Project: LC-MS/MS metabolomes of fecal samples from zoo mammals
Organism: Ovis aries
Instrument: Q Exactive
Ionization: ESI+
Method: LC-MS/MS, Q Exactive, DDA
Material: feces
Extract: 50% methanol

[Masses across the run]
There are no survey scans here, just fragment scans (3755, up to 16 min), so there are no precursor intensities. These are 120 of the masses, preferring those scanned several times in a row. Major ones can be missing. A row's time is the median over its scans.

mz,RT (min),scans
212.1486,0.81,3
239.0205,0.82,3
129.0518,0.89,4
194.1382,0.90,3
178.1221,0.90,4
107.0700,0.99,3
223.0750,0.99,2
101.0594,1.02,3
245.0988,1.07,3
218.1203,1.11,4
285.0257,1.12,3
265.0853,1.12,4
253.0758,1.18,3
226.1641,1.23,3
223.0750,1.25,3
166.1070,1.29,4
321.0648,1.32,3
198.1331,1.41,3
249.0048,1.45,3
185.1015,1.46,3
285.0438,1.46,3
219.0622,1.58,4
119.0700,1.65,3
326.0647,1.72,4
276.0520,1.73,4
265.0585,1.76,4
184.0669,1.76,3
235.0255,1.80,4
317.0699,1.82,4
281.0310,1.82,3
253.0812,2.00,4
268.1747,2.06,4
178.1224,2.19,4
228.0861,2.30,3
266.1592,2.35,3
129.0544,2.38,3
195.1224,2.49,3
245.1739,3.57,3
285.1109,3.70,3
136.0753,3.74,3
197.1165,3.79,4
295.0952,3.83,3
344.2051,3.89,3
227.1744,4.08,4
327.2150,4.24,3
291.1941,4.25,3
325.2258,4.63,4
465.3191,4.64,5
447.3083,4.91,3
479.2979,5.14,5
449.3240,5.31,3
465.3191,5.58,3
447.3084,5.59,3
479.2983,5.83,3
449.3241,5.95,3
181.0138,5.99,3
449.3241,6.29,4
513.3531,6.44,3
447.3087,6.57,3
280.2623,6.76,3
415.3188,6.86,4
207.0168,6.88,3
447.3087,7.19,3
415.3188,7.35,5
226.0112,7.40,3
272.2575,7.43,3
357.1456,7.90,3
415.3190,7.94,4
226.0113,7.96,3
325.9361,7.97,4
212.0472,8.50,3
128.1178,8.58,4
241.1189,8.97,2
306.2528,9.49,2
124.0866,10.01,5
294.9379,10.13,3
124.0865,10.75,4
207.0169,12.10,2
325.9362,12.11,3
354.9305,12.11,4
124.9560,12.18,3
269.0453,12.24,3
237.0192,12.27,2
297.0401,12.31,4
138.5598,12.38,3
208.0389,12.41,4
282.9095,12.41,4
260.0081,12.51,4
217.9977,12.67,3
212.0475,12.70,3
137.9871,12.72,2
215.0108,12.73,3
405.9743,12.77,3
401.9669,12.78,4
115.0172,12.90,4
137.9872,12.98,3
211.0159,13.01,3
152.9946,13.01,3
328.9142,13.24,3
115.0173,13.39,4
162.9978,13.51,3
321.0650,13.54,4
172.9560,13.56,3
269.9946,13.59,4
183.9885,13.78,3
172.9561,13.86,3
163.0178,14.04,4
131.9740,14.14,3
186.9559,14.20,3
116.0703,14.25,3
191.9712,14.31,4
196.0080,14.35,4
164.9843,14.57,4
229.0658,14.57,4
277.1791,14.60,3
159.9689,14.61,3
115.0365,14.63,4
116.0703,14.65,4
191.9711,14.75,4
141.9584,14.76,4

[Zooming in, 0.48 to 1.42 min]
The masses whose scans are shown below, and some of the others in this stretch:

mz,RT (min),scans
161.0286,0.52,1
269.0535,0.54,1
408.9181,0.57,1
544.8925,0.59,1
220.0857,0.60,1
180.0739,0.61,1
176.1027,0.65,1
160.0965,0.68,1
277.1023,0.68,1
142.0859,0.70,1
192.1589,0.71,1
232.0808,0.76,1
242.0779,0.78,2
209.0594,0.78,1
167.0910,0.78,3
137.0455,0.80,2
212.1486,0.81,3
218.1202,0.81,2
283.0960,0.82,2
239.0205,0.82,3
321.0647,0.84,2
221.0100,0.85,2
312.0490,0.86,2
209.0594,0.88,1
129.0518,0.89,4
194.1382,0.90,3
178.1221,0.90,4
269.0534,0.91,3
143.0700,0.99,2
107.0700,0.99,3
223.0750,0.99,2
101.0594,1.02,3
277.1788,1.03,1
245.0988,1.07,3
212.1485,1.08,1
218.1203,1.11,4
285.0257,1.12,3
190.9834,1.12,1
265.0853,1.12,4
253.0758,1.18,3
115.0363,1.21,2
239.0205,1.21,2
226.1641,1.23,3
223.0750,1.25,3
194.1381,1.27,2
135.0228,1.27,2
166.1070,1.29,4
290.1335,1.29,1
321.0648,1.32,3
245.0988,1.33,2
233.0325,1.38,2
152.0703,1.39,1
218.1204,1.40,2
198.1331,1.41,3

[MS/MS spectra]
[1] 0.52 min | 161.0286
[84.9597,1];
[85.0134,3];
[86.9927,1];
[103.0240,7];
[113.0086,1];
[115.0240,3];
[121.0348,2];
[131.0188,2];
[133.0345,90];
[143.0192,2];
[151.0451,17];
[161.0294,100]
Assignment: Likely magnesium adduct ion: MgC4H9O5+.

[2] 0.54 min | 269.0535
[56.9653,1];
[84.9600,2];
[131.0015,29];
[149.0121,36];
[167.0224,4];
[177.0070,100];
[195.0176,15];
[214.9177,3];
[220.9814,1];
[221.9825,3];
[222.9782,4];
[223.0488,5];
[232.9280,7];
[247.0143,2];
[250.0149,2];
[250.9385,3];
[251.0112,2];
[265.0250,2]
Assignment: Reads as metal adduct ion.

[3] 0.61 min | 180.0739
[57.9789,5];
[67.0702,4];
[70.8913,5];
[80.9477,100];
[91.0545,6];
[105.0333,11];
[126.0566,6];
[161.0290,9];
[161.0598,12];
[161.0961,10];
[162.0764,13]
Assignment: Best ion formula, uncertain: C6H11N3NaO2+. This ion alone may not settle the call. Much of the strong signal is not assigned to this ion.

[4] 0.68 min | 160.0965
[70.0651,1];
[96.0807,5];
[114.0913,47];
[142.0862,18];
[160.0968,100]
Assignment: C7H14NO3+; most likely C7H13NO3 as [M+H]+. No structure assigned. Likely class: Carboxylic acids and derivatives.
Peak formulas, by exact mass: 160.0968 = C7H14NO3+ (precursor); 142.0862 = C7H12NO2+; 114.0913 = C6H12NO+; 96.0807 = C6H10N+
Candidates for C7H13NO3 [M+H]+, with the chance of each: 0.14 2-(ethylamino)-5-oxopentanoic acid, CCNC(CCC=O)C(=O)O; 0.86 not listed

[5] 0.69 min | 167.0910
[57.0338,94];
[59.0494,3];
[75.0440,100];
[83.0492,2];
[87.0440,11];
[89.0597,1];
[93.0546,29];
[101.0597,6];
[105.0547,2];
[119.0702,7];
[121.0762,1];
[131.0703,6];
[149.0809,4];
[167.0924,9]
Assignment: Likely Diglycerol, OCC(O)COCC(O)CO (C6H14O5, [M+H]+). Likely class: Glycerolipids.
Peak formulas, by exact mass: 167.0924 = C6H15O5+ (precursor); 149.0809 = C6H13O4+; 131.0703 = C6H11O3+; 119.0702 = C5H11O3+; 101.0597 = C5H9O2+; 93.0546 = C3H9O3+; 87.0440 = C4H7O2+; 75.0440 = C3H7O2+; 57.0338 = C3H5O+
Candidates for C6H14O5 [M+H]+, with the chance of each: 0.74 Diglycerol, OCC(O)COCC(O)CO; 0.26 not listed

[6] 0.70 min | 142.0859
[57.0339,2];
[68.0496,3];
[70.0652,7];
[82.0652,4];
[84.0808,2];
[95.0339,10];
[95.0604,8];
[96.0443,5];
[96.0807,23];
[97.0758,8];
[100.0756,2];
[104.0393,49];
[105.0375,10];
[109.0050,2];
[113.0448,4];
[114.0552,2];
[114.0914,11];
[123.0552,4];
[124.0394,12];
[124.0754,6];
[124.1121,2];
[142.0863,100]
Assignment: Best ion formula, uncertain: C7H12NO2+.

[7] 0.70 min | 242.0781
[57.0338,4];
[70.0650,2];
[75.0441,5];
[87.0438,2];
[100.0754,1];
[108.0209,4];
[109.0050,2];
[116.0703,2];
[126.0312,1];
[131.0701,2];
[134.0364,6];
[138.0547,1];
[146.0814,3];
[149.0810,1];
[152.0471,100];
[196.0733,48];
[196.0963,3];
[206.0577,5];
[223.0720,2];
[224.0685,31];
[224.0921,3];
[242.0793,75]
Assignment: Best ion formula, uncertain: C9H17KNO4+. This ion alone may not settle the call.
Peak formulas, by exact mass: 242.0793 = C9H17KNO4+ (precursor); 224.0685 = C9H15KNO3+; 206.0577 = C9H13KNO2+; 196.0733 = C8H15KNO2+; 152.0471 = C6H11KNO+; 134.0364 = C6H9KN+; 75.0441 = C3H7O2+

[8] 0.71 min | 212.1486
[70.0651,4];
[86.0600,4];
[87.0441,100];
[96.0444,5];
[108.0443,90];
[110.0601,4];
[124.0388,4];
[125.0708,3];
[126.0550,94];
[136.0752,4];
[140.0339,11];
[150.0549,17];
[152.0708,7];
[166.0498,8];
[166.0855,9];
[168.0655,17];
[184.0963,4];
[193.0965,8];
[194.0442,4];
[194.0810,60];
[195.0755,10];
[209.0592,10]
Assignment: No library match. No formula scored well.

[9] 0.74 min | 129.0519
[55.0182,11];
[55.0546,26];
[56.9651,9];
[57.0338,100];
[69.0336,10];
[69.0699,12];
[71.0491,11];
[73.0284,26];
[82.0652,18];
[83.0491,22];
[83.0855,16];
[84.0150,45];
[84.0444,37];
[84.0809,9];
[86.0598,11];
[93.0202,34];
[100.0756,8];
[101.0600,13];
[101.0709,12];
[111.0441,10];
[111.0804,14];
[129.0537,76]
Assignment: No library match. No formula scored well. Fragments with one fitting formula: 84.0444 C4H6NO+, 73.0284 C3H5O2+, 57.0338 C3H5O+, 55.0182 C3H3O+.

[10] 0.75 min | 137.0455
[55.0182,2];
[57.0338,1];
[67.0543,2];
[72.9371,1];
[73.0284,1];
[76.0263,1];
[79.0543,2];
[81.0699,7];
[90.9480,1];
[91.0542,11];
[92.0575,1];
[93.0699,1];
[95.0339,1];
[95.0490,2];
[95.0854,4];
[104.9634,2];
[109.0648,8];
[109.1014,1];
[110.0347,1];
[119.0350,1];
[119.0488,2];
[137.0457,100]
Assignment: Ion formula C5H5N4O+; adduct and structure open.

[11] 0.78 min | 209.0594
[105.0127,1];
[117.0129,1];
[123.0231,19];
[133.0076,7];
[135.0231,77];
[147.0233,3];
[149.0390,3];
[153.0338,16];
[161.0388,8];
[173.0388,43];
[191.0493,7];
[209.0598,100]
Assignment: Likely calcium adduct ion: CaC8H13N2O2+. This scan alone may not settle the call.

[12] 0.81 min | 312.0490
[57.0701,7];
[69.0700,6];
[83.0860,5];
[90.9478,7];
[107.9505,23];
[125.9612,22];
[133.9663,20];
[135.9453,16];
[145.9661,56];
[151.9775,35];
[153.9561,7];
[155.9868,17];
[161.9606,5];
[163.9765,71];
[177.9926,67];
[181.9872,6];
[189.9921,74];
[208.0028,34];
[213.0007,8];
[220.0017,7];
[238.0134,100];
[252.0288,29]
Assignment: Likely iron adduct ion: FeC9H20O8+.

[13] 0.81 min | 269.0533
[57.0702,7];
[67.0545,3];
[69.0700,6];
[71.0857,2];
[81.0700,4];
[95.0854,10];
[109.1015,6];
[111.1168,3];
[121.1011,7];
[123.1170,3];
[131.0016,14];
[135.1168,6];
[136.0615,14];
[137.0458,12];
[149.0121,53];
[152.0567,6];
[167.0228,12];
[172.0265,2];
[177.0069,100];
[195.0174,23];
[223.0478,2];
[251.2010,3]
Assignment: Reads as metal adduct ion.

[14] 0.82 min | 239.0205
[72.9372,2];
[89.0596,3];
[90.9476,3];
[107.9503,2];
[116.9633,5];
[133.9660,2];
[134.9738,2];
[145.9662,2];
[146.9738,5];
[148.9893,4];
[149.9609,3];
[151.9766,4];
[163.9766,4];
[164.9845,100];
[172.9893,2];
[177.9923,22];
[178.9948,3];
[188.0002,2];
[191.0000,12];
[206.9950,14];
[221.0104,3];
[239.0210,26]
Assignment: Likely iron adduct ion: FeC6H15O6+.

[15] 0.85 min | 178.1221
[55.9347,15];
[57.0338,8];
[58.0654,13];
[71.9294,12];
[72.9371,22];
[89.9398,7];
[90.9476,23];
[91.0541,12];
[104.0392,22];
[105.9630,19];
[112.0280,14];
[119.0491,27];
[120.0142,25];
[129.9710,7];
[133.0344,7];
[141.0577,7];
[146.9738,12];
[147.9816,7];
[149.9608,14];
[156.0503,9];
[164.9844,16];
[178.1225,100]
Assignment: Ion formula C11H16NO+; adduct and structure open. This scan alone may not settle the call. Much of the strong signal is not assigned to this ion.

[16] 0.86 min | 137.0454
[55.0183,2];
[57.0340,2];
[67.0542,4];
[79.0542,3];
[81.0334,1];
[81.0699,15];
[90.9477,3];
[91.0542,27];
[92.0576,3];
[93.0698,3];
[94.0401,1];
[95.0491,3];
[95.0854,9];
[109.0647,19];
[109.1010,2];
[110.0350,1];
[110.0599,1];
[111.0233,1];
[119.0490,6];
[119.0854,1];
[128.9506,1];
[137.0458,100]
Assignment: Ion formula C5H5N4O+; adduct and structure open.

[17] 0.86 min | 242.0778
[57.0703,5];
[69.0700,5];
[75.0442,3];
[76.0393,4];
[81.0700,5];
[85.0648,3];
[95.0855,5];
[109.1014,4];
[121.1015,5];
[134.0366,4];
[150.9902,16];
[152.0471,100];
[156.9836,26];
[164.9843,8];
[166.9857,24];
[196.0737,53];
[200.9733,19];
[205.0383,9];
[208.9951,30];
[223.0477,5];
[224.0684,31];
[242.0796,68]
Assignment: Best ion formula, uncertain: C12H13NNaO3+.
Peak formulas, by exact mass: 242.0796 = C12H13NNaO3+ (precursor); 224.0684 = C12H11NNaO2+; 196.0737 = C11H11NNaO+; 152.0471 = C9H7NNa+; 121.1015 = C9H13+; 95.0855 = C7H11+; 81.0700 = C6H9+; 76.0393 = C2H6NO2+; 69.0700 = C5H9+; 57.0703 = C4H9+
Candidates for C12H13NO3 [M+Na]+, with the chance of each: 0.12 COc1ccc2[nH]c(C)c(CC(=O)O)c2c1; 0.03 Methyl 4-Methoxyindole-3-acetate, COC(=O)Cc1c[nH]c2cccc(OC)c12; 0.85 not listed

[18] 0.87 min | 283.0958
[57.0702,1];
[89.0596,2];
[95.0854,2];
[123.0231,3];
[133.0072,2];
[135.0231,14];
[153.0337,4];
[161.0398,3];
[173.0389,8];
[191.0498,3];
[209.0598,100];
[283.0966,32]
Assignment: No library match. Tentative formulas, best first: C17H15O4+ 0.85.

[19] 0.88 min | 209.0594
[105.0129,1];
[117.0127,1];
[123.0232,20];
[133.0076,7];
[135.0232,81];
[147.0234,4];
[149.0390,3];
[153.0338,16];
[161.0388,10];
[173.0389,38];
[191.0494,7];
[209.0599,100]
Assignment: Likely calcium adduct ion: CaC8H13N2O2+. This scan alone may not settle the call.

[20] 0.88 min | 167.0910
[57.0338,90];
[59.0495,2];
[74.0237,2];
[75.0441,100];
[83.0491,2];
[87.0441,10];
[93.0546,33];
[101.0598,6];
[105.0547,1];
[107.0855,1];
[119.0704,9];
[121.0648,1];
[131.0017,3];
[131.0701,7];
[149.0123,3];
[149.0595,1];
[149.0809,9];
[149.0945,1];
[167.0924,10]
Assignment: Likely Diglycerol, OCC(O)COCC(O)CO (C6H14O5, [M+H]+). Likely class: Glycerolipids.
Peak formulas, by exact mass: 167.0924 = C6H15O5+ (precursor); 149.0809 = C6H13O4+; 131.0701 = C6H11O3+; 119.0704 = C5H11O3+; 101.0598 = C5H9O2+; 93.0546 = C3H9O3+; 87.0441 = C4H7O2+; 75.0441 = C3H7O2+; 57.0338 = C3H5O+
Candidates for C6H14O5 [M+H]+, with the chance of each: 0.75 Diglycerol, OCC(O)COCC(O)CO; 0.25 not listed

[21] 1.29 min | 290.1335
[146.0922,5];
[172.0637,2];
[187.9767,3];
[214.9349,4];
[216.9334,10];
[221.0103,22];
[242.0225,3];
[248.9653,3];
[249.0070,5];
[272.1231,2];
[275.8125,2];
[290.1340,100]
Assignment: Ion formula C11H20N3O6+; adduct and structure open. This scan alone may not settle the call.

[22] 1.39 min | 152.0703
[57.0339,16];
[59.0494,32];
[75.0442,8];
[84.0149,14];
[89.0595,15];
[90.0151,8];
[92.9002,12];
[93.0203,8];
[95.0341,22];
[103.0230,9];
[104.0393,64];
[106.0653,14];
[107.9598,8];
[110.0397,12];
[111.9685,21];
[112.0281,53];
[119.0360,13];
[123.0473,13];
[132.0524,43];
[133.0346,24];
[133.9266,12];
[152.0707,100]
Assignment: Best ion formula, uncertain: C8H10NO2+.

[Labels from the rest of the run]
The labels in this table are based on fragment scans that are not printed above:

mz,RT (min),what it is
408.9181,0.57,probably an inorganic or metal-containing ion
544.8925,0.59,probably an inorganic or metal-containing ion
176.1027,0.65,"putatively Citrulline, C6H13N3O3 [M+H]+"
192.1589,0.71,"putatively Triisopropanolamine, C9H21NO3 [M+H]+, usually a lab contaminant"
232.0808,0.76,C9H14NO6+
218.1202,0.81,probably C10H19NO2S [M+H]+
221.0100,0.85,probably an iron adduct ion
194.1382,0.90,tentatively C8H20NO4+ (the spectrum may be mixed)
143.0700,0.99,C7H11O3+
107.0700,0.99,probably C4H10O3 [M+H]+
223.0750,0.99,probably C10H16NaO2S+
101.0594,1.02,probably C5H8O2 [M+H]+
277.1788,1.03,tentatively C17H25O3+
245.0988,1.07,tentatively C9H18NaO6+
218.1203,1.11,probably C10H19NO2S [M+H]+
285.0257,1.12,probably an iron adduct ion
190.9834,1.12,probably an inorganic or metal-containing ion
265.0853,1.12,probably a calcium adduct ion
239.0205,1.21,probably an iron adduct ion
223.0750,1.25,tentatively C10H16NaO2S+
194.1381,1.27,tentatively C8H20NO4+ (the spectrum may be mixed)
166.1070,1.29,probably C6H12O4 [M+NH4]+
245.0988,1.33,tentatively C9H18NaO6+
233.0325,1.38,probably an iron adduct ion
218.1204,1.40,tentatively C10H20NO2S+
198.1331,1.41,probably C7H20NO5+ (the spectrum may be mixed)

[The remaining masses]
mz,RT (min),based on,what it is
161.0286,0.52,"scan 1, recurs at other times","probably a magnesium adduct ion (perhaps background, or a peak's tail)"
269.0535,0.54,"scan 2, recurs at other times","probably a metal adduct ion (perhaps background, or a peak's tail)"
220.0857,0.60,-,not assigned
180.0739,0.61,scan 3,tentatively C6H11N3NaO2+ (the spectrum may be mixed)
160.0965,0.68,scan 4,probably C7H13NO3 [M+H]+
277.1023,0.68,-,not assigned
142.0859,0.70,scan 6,tentatively C7H12NO2+
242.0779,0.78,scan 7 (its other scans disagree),tentatively C9H17KNO4+
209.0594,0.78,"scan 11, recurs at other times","probably a calcium adduct ion (perhaps background, or a peak's tail)"
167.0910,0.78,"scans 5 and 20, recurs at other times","likely Diglycerol, C6H14O5 [M+H]+ (perhaps background, or a peak's tail)"
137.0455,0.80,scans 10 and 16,probably C5H5N4O+
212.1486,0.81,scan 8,not assigned
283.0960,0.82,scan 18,not assigned
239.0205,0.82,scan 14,probably an iron adduct ion
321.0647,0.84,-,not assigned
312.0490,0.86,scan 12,probably an iron adduct ion
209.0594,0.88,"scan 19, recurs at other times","probably a calcium adduct ion (perhaps background, or a peak's tail)"
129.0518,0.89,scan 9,not assigned
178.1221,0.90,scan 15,probably C11H16NO+ (the spectrum may be mixed)
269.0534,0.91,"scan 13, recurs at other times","probably a metal adduct ion (perhaps background, or a peak's tail)"
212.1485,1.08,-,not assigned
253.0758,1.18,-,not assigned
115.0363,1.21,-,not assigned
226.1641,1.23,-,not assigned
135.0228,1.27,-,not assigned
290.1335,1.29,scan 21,probably C11H20N3O6+
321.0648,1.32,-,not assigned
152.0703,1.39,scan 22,tentatively C8H10NO2+